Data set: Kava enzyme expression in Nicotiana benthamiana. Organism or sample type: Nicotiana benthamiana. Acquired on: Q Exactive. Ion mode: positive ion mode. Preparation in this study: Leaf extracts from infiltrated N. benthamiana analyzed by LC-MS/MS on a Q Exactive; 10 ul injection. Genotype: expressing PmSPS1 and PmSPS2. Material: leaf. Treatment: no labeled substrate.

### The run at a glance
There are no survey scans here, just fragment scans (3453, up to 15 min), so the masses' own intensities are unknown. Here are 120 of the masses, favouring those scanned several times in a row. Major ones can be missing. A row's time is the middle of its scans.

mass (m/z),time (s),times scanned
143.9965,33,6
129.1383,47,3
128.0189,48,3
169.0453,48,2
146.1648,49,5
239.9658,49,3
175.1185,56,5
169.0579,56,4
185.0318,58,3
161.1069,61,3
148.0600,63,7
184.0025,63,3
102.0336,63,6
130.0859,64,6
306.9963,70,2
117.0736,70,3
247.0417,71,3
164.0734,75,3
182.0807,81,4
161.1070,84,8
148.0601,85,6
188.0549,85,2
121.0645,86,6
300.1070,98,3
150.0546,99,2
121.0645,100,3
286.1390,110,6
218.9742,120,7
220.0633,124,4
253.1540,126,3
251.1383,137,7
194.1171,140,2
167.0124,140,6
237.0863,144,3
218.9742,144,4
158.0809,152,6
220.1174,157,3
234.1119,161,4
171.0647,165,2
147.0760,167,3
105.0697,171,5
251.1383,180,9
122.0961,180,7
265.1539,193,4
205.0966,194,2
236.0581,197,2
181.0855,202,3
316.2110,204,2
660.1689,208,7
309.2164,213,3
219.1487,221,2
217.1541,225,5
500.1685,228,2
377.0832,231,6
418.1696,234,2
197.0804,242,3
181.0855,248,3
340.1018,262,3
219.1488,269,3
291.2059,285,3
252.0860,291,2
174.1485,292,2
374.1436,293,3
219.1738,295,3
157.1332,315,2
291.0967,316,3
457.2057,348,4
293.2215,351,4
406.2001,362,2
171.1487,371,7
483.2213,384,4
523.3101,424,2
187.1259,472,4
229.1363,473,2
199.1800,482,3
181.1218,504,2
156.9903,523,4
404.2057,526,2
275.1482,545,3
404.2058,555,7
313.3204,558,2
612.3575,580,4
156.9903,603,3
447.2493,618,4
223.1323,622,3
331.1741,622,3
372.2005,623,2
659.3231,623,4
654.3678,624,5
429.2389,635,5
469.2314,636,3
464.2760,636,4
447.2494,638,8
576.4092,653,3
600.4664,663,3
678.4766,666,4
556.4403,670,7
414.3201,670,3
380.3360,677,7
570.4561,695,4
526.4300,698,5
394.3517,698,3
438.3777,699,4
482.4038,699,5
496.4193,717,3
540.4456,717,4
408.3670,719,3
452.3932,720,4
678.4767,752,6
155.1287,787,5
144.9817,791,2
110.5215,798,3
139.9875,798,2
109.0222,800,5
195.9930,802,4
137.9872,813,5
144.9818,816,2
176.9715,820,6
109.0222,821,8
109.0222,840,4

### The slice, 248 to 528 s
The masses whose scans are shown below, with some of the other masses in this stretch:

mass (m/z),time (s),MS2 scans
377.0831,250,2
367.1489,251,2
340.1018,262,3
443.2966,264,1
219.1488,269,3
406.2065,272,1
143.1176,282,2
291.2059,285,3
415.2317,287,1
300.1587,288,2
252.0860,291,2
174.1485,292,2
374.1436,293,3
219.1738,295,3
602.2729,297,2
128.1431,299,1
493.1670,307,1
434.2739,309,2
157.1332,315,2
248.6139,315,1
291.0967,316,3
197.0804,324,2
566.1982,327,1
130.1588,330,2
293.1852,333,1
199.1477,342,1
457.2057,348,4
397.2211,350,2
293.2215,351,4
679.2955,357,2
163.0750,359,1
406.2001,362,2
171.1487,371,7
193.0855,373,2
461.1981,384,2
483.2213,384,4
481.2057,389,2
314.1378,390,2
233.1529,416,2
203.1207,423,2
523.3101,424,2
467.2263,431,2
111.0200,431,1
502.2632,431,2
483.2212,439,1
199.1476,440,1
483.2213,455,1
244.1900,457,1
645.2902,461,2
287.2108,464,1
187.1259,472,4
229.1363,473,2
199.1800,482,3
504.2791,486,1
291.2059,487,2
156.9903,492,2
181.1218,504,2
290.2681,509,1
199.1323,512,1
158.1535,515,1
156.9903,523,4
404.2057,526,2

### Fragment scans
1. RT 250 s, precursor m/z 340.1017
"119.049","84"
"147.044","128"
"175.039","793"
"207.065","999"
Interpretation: Composition C15H18NO8+; not identified further. Estimated probability 1.00.
Annotated peaks:
  207.065 C11H11O4+
  175.039 C10H7O3+
  147.044 C9H7O2+
  119.049 C8H7O+

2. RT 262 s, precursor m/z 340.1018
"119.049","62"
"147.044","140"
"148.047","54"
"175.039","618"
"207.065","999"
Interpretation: Composition C15H18NO8+; not identified further. Estimated probability 1.00.
Annotated peaks:
  207.065 C11H11O4+
  175.039 C10H7O3+
  147.044 C9H7O2+
  119.049 C8H7O+

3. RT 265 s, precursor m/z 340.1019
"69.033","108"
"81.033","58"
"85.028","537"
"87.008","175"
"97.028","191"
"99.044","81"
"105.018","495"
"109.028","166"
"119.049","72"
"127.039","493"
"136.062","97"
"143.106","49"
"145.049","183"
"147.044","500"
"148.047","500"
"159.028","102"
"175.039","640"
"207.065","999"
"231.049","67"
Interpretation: Tentative composition C15H18NO8+. A better scan would help confirm this. Estimated probability 0.76.
Annotated peaks:
  231.049 C9H11O7+
  207.065 C11H11O4+
  175.039 C10H7O3+
  159.028 C6H7O5+
  147.044 C9H7O2+
  145.049 C6H9O4+
  127.039 C6H7O3+
  119.049 C8H7O+
  109.028 C6H5O2+
  105.018 C3H5O4+
  99.044 C5H7O2+
  97.028 C5H5O2+
  87.008 C3H3O3+
  85.028 C4H5O2+
  81.033 C5H5O+
  69.033 C4H5O+

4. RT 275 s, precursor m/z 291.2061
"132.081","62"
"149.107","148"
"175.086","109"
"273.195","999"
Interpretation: Ion C17H27N2O2+, likely [M+H]+ of C17H26N2O2; structure open. Estimated probability 1.00. Class: Pyridines and derivatives.
Annotated peaks:
  273.195 C17H25N2O+ (loss of H2O)
  175.086 C10H11N2O+
  149.107 C9H13N2+
  132.081 C9H10N+

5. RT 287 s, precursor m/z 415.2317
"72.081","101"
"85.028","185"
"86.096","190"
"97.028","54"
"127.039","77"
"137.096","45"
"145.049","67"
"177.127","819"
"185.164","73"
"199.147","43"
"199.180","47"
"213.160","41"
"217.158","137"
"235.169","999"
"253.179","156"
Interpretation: Losses from the precursor: C6H10O5 to 253.179, C6H12O6 to 235.169. Fragments with one fitting formula: 145.049 C6H9O4+, 127.039 C6H7O3+, 97.028 C5H5O2+, 86.096 C5H12N+, 85.028 C4H5O2+, 72.081 C4H10N+. Often a marker: 86.096 (leucine or isoleucine immonium); isomers are possible.

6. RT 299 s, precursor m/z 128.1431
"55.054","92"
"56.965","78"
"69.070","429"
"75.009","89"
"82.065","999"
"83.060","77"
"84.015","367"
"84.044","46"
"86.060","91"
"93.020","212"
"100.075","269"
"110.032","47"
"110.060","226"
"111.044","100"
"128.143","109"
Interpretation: Composition C8H18N+; not identified further.

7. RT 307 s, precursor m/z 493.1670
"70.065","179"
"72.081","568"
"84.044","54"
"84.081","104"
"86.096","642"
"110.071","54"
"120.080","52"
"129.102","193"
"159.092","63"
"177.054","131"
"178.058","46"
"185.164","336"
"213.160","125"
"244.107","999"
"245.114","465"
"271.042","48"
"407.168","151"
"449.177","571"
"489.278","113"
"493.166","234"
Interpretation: Losses from the precursor: CO2 to 449.177, C3H2O3 to 407.168. Fragments with one fitting formula: 159.092 C10H11N2+, 129.102 C6H13N2O+, 120.080 C8H10N+, 110.071 C5H8N3+, 86.096 C5H12N+, 84.081 C5H10N+, 84.044 C4H6NO+, 72.081 C4H10N+, 70.065 C4H8N+. Often a marker: 86.096 (leucine or isoleucine immonium), 70.065 (proline immonium); isomers are possible.

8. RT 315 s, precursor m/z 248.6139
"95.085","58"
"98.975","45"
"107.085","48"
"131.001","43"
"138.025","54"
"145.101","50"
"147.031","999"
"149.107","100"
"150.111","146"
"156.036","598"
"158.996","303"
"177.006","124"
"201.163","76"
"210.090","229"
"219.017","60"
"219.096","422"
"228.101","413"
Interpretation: No annotation.

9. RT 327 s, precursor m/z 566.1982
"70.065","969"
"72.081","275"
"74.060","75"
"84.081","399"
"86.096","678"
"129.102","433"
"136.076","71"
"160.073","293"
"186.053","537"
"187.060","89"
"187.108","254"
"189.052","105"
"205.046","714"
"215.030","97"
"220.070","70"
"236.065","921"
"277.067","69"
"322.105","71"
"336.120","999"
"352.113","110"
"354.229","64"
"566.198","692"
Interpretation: Tentative composition C28H33NNaO10+. Another ion of the same compound would help confirm this. Estimated probability 0.72.
Annotated peaks:
  566.198 C28H33NNaO10+ precursor
  352.113 C15H21NaO8+•
  336.120 C18H19NNaO4+
  322.105 C17H17NNaO4+
  236.065 C10H13NaO5+•
  215.030 C10H8NaO4+
  205.046 C9H10NaO4+
  189.052 C9H10NaO3+
  187.060 C8H11O5+
  186.053 C9H9NNaO2+
  160.073 C8H11NNaO+
  136.076 C8H10NO+
  86.096 C5H12N+
  84.081 C5H10N+
  74.060 C3H8NO+
  72.081 C4H10N+
  70.065 C4H8N+

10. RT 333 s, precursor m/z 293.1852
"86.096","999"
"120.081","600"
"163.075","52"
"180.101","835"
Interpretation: [M+H]+ of C16H24N2O3; probably COC(=O)C(Cc1ccccc1)NC(=O)C(N)CC(C)C or a near isomer. Estimated probability 0.70. Class: Carboxylic acids and derivatives.
Annotated peaks:
  180.101 C10H14NO2+
  163.075 C10H11O2+
  120.081 C8H10N+
  86.096 C5H12N+

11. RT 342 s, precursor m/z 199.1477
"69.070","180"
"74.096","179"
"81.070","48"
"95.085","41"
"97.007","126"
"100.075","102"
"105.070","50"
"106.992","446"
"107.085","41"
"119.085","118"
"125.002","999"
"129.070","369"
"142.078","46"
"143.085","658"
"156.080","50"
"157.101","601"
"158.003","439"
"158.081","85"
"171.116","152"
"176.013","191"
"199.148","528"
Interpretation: Composition C15H19+; not identified further.

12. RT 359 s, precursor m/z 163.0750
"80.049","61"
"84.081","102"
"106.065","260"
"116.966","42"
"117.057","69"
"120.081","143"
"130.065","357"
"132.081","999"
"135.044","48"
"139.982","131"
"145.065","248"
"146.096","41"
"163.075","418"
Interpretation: Losses from the precursor: H2O to 145.065. Fragments with one fitting formula: 106.065 C7H8N+, 84.081 C5H10N+.

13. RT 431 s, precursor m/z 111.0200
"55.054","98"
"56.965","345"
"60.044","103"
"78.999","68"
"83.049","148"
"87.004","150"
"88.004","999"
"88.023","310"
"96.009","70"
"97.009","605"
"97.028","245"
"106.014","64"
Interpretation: Unassigned.

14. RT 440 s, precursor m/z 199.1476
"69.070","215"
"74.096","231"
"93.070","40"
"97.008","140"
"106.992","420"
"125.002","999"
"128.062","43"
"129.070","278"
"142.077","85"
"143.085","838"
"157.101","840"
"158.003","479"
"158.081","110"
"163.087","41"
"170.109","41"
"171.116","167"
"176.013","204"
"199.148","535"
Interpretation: Composition C15H19+; not identified further.

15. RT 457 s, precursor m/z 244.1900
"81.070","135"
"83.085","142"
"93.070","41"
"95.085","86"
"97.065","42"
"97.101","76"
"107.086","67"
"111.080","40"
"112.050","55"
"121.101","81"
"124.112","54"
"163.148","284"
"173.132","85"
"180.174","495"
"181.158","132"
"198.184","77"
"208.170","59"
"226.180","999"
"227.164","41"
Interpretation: Ion C13H26NO3+, likely [M+H]+ of C13H25NO3; structure open. Estimated probability 0.98. Class: Fatty Acyls.
Annotated peaks:
  227.164 C13H23O3+ (loss of NH3)
  226.180 C13H24NO2+ (loss of H2O)
  208.170 C13H22NO+ (loss of 2 H2O)
  198.184 C12H24NO+ (loss of CH2O2)
  181.158 C12H21O+ (loss of CH5NO2)
  180.174 C12H22N+ (loss of CH2O2 + H2O)
  173.132 C13H17+
  163.148 C12H19+
  124.112 C8H14N+
  121.101 C9H13+
  111.080 C7H11O+
  107.086 C8H11+
  97.101 C7H13+
  97.065 C6H9O+
  95.085 C7H11+
  93.070 C7H9+
  83.085 C6H11+
  81.070 C6H9+
Possible structures for C13H25NO3 [M+H]+ (probability):
  0.21 13-amino-13-oxotridecanoic acid, NC(=O)CCCCCCCCCCCC(=O)O (in silico)
  0.79 other

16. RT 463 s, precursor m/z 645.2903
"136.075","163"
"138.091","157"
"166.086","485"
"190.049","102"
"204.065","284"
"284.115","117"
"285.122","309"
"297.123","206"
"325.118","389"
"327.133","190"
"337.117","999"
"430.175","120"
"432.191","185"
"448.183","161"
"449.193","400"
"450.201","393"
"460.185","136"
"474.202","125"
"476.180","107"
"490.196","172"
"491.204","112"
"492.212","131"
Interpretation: Ion C35H41N4O8+, likely [M+H]+ of C35H40N4O8; structure open. Estimated probability 0.98. Class: Tetrapyrroles and derivatives.
Annotated peaks:
  492.212 C27H30N3O6+
  491.204 C27H29N3O6+•
  490.196 C27H28N3O6+
  476.180 C26H26N3O6+
  474.202 C27H28N3O5+
  460.185 C26H26N3O5+
  450.201 C25H28N3O5+
  449.193 C25H27N3O5+•
  448.183 C22H28N2O8+•
  432.191 C25H26N3O4+
  430.175 C25H24N3O4+
  337.117 C19H17N2O4+
  327.133 C18H19N2O4+
  325.118 C18H17N2O4+
  297.123 C17H17N2O3+
  285.122 C16H17N2O3+
  284.115 C16H16N2O3+•
  204.065 C11H10NO3+
  190.049 C10H8NO3+
  166.086 C9H12NO2+
  138.091 C8H12NO+
  136.075 C8H10NO+
Possible structures for C35H40N4O8 [M+H]+ (probability):
  0.48 C=CC1=C(C)C(Cc2[nH]c(C3c4[nH]c(Cc5[nH]c(C=O)c(C)c5CCO)c(C)c4C(=O)C3C(=O)OC)c(CCC(=O)O)c2C)NC1=O
  0.52 other

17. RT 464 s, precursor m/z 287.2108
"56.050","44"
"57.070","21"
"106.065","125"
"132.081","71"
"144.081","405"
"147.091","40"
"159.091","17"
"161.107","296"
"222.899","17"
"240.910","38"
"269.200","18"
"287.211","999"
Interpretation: Ion C18H27N2O+, likely [M+H]+ of C18H26N2O; structure open. Estimated probability 0.73. Class: Pyridines and derivatives.
Annotated peaks:
  287.211 C18H27N2O+ precursor
  269.200 C18H25N2+ (loss of H2O)
  161.107 C10H13N2+
  159.091 C10H11N2+
  147.091 C9H11N2+
  144.081 C10H10N+
  132.081 C9H10N+
  106.065 C7H8N+
  57.070 C4H9+
  56.050 C3H6N+
Possible structures for C18H26N2O [M+H]+ (probability):
  0.48 CCCCCCCC(=O)N1CC=CCC1c1cccnc1
  0.52 other

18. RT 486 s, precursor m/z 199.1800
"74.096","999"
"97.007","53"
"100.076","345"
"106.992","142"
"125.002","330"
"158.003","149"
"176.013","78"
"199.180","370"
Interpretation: Tentative composition C11H23N2O+. May be an in-source fragment. Estimated probability 0.62.
Annotated peaks:
  199.180 C11H23N2O+ precursor
  100.076 C5H10NO+ (loss of C6H13N)
  74.096 C4H12N+

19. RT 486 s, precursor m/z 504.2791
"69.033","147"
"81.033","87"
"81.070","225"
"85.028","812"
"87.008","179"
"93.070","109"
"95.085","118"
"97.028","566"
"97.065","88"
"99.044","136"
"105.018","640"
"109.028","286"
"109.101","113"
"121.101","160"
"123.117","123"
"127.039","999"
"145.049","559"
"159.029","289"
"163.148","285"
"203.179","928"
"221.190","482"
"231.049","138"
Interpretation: Ion C24H42NO10+, likely [M+NH4]+ of C24H38O10; structure open. Estimated probability 0.99.
Annotated peaks:
  231.049 C9H11O7+
  221.190 C15H25O+
  203.179 C15H23+
  163.148 C12H19+
  159.029 C6H7O5+
  145.049 C6H9O4+
  127.039 C6H7O3+
  123.117 C9H15+
  121.101 C9H13+
  109.101 C8H13+
  109.028 C6H5O2+
  105.018 C3H5O4+
  99.044 C5H7O2+
  97.065 C6H9O+
  97.028 C5H5O2+
  95.085 C7H11+
  93.070 C7H9+
  87.008 C3H3O3+
  85.028 C4H5O2+
  81.070 C6H9+
  81.033 C5H5O+
  69.033 C4H5O+

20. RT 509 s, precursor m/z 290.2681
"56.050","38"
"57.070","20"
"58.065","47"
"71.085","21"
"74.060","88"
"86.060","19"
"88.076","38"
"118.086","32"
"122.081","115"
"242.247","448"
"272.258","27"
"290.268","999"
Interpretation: Ion C16H36NO3+, likely [M+H]+ of C16H35NO3; structure open. Estimated probability 0.90. Class: Organonitrogen compounds.
Annotated peaks:
  290.268 C16H36NO3+ precursor
  272.258 C16H34NO2+ (loss of H2O)
  242.247 C15H32NO+ (loss of CH4O2)
  122.081 C4H12NO3+
  118.086 C5H12NO2+
  88.076 C4H10NO+
  86.060 C4H8NO+
  74.060 C3H8NO+
  71.085 C5H11+
  58.065 C3H8N+
  57.070 C4H9+
  56.050 C3H6N+
Possible structures for C16H35NO3 [M+H]+ (probability):
  0.49 N,N-bis(2-hydroxyethyl)dodecan-1-amine oxide, CCCCCCCCCCCC[N+]([O-])(CCO)CCO
  0.51 other

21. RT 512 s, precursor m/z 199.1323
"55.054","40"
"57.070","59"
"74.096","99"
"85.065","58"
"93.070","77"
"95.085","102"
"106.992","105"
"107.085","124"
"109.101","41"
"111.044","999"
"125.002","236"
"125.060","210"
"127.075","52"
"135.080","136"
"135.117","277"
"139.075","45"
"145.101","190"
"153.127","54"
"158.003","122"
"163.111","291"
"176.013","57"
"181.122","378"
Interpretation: Composition C11H19O3+; not identified further. Estimated probability 1.00.
Annotated peaks:
  181.122 C11H17O2+ (loss of H2O)
  163.111 C11H15O+ (loss of 2 H2O)
  153.127 C10H17O+ (loss of CH2O2)
  145.101 C11H13+ (loss of 3 H2O)
  139.075 C8H11O2+ (loss of C3H8O)
  135.117 C10H15+ (loss of CH2O2 + H2O)
  135.080 C9H11O+
  127.075 C7H11O2+ (loss of C4H8O)
  125.060 C7H9O2+ (loss of C4H10O)
  111.044 C6H7O2+ (loss of C5H12O)
  109.101 C8H13+ (loss of C3H6O3)
  107.085 C8H11+ (loss of C3H8O3)
  95.085 C7H11+
  93.070 C7H9+
  85.065 C5H9O+
  57.070 C4H9+
  55.054 C4H7+

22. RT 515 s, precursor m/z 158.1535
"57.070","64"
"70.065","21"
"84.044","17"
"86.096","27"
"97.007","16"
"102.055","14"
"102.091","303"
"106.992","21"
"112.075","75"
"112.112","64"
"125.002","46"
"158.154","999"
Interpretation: Ion C9H20NO+, likely [M+H]+ of C9H19NO; structure open. Estimated probability 0.97.
Annotated peaks:
  158.154 C9H20NO+ precursor
  112.112 C7H14N+ (loss of C2H6O)
  102.091 C5H12NO+ (loss of C4H8)
  86.096 C5H12N+ (loss of C4H8O)
  70.065 C4H8N+ (loss of C5H12O)
  57.070 C4H9+
Possible structures for C9H19NO [M+H]+ (probability):
  0.12 N,N-dibutylformamide, CCCCN(C=O)CCCC
  0.04 N-(2-methylpropyl)pentanamide, CCCCC(=O)NCC(C)C
  0.84 other

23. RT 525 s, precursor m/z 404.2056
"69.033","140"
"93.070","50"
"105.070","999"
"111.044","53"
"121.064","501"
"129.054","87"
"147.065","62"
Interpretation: Ion C22H30NO6+, likely [M+NH4]+ of C22H26O6; structure open. Estimated probability 0.98.
Annotated peaks:
  147.065 C6H11O4+
  129.054 C6H9O3+
  121.064 C8H9O+
  111.044 C6H7O2+
  105.070 C8H9+
  93.070 C7H9+
  69.033 C4H5O+
Possible structures for C22H26O6 [M+NH4]+ (probability):
  0.47 Cc1ccc(C2OC3COC(c4ccc(C)cc4)OC3C(C(O)CO)O2)cc1
  0.09 Cc1ccc(C2OCC(C(O)C(O)C3COC(c4ccc(C)cc4)O3)O2)cc1
  0.04 Cc1ccccc1C1OC2COC(c3ccccc3C)OC2C(C(O)CO)O1
  0.03 Cc1ccc(C2OCC(C3OC(c4ccc(C)cc4)OC3C(O)CO)O2)cc1
  0.37 other

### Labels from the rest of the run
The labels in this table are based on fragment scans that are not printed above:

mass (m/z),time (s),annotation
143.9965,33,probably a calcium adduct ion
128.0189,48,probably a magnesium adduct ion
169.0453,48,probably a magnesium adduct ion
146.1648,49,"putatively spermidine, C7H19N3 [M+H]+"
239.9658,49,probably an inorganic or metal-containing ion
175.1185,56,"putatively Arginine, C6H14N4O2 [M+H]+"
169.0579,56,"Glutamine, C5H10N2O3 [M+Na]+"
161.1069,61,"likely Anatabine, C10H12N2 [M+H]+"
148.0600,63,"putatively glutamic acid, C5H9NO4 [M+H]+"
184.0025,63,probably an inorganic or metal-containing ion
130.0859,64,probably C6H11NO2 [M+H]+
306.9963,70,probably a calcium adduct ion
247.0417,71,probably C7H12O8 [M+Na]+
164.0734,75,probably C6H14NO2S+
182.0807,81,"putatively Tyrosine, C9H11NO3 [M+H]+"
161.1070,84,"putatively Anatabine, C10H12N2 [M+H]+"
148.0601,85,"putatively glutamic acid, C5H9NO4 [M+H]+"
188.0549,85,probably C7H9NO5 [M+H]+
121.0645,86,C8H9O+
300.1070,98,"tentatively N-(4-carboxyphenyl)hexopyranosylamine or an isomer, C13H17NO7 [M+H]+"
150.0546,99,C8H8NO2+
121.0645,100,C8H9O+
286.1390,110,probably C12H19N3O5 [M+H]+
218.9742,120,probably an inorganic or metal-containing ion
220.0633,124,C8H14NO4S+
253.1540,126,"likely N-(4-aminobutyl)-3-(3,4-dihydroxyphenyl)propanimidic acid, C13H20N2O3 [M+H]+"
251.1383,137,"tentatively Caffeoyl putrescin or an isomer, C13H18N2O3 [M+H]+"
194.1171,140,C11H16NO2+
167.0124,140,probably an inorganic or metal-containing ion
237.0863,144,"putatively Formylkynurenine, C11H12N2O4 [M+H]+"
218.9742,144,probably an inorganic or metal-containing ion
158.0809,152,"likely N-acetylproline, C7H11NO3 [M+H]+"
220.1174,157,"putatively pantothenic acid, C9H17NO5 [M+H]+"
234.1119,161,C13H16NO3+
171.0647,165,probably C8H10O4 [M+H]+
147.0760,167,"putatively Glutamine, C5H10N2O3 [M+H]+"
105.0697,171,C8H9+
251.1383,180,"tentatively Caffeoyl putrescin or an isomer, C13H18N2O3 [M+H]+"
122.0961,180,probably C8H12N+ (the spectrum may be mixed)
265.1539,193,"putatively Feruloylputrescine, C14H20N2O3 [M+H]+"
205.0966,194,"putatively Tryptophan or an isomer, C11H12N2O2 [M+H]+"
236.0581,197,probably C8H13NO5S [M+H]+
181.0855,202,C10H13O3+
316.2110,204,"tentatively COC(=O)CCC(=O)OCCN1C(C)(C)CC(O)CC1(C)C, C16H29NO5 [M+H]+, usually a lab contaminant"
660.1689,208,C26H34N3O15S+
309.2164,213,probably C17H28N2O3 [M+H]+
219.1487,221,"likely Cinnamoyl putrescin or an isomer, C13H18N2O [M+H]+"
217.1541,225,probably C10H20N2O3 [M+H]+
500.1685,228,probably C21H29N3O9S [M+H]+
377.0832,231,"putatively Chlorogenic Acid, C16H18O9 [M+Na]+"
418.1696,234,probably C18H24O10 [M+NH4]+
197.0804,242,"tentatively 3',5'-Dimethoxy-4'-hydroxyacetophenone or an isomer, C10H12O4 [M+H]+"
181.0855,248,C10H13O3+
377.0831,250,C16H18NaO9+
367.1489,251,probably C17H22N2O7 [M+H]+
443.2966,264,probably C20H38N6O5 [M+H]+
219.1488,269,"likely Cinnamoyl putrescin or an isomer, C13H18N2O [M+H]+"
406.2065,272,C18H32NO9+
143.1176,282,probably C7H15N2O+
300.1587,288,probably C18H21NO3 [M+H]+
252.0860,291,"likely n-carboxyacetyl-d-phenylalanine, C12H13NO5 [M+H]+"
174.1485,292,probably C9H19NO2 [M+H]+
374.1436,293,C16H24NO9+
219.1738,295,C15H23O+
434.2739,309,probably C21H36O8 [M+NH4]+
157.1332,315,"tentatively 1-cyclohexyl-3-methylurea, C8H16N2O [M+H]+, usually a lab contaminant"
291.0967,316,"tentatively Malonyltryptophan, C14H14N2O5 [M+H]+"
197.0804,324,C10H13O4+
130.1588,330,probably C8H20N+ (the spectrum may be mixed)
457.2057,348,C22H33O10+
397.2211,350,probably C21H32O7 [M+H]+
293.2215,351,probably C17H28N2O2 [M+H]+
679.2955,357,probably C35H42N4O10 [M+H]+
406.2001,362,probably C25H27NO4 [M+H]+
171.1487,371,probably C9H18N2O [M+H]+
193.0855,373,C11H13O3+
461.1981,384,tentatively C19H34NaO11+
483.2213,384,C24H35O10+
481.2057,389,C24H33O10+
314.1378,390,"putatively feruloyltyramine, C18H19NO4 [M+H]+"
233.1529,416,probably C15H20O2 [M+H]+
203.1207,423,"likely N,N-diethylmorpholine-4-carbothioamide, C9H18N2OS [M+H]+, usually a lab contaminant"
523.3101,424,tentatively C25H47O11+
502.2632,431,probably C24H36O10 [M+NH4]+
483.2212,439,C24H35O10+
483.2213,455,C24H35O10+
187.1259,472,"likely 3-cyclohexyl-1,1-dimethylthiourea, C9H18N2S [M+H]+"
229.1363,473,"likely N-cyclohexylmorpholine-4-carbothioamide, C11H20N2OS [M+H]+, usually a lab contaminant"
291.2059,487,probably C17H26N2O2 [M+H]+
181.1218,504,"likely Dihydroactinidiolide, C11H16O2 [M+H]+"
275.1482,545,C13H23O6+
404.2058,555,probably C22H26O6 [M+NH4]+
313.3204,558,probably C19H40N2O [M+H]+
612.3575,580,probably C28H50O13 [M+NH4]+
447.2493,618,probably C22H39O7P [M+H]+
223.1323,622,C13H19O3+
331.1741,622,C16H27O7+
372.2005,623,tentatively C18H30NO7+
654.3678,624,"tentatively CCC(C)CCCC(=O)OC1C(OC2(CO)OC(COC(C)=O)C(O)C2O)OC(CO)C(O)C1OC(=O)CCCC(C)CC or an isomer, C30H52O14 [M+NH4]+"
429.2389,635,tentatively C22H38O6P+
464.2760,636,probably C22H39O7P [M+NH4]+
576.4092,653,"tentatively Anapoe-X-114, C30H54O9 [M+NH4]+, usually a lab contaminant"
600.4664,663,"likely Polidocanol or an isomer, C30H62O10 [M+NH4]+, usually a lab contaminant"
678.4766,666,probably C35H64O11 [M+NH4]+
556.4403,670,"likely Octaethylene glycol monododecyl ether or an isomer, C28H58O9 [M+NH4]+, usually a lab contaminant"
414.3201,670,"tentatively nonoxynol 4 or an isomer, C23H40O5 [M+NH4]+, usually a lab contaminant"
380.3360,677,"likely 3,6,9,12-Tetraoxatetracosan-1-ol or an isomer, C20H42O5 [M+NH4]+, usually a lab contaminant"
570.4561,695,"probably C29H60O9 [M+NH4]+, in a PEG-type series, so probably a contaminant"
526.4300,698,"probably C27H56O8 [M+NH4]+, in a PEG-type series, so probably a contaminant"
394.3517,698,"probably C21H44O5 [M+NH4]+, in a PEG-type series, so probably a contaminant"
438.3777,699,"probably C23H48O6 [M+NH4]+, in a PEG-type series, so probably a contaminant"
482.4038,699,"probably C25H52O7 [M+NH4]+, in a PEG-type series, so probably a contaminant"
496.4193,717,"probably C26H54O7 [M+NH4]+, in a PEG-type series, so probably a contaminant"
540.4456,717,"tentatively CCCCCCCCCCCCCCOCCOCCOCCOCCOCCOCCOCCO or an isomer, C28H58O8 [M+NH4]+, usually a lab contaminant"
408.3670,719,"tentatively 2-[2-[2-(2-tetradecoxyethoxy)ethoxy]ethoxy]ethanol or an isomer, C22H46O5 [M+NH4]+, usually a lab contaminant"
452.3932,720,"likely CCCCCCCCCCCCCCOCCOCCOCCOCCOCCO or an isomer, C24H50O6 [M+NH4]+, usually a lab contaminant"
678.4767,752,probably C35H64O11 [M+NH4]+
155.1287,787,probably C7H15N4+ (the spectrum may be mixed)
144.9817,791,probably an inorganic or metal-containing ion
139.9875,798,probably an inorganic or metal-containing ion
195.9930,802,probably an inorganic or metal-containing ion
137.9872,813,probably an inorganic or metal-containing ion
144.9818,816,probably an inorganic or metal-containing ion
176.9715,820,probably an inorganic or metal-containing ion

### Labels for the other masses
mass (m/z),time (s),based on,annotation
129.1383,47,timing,probably [M+H-NH3]+ of the molecule that gives 146.1648 (putatively spermidine)
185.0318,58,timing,probably [M+K]+ of the molecule that gives 169.0579 (Glutamine)
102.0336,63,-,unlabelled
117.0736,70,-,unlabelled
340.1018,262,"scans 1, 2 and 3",C15H18NO8+
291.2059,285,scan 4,probably C17H26N2O2 [M+H]+
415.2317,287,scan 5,unlabelled
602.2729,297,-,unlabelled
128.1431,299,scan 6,probably C8H18N+
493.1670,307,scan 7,unlabelled
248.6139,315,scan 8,unlabelled
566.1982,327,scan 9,tentatively C28H33NNaO10+
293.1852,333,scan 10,"likely COC(=O)C(Cc1ccccc1)NC(=O)C(N)CC(C)C or an isomer, C16H24N2O3 [M+H]+"
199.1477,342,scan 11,probably C15H19+
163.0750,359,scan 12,unlabelled
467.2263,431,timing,probably [M+H-H2O]+ of the molecule that gives 502.2632 (C24H36O10)
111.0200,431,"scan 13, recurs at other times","unlabelled (perhaps background, or a peak's tail)"
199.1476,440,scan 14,probably C15H19+
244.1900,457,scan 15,probably C13H25NO3 [M+H]+
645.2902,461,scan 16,probably C35H40N4O8 [M+H]+
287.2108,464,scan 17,probably C18H26N2O [M+H]+
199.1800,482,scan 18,tentatively C11H23N2O+
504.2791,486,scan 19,probably C24H38O10 [M+NH4]+
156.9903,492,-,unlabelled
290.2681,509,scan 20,probably C16H35NO3 [M+H]+
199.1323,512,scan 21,C11H19O3+
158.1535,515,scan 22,probably C9H19NO [M+H]+
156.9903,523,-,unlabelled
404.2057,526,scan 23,probably C22H26O6 [M+NH4]+
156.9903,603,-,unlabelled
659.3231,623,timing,probably [M+Na]+ of the molecule that gives 654.3678 (C30H52O14)
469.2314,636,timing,probably [M+Na]+ of the molecule that gives 464.2760 (C22H39O7P)
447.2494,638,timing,probably [M+H]+ of the molecule that gives 464.2760 (C22H39O7P)
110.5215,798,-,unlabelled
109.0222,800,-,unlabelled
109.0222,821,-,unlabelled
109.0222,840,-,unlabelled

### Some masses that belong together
- At 49 s, 2 masses probably come from one molecule, putatively spermidine (C7H19N3): 146.1648 [M+H]+ and 129.1383 [M+H-NH3]+.
- At 56 s, 2 masses probably come from one molecule, Glutamine (C5H10N2O3): 169.0579 [M+Na]+ and 185.0318 [M+K]+.
- At 431 s, 2 masses probably come from one molecule, C24H36O10: 502.2632 [M+NH4]+ and 467.2263 [M+H-H2O]+.
- At 624 s, 2 masses probably come from one molecule, tentatively CCC(C)CCCC(=O)OC1C(OC2(CO)OC(COC(C)=O)C(O)C2O)OC(CO)C(O)C1OC(=O)CCCC(C)CC or an isomer (C30H52O14): 654.3678 [M+NH4]+ and 659.3231 [M+Na]+.
- At 636 s, 3 masses probably come from one molecule, C22H39O7P: 464.2760 [M+NH4]+, 447.2494 [M+H]+ and 469.2314 [M+Na]+.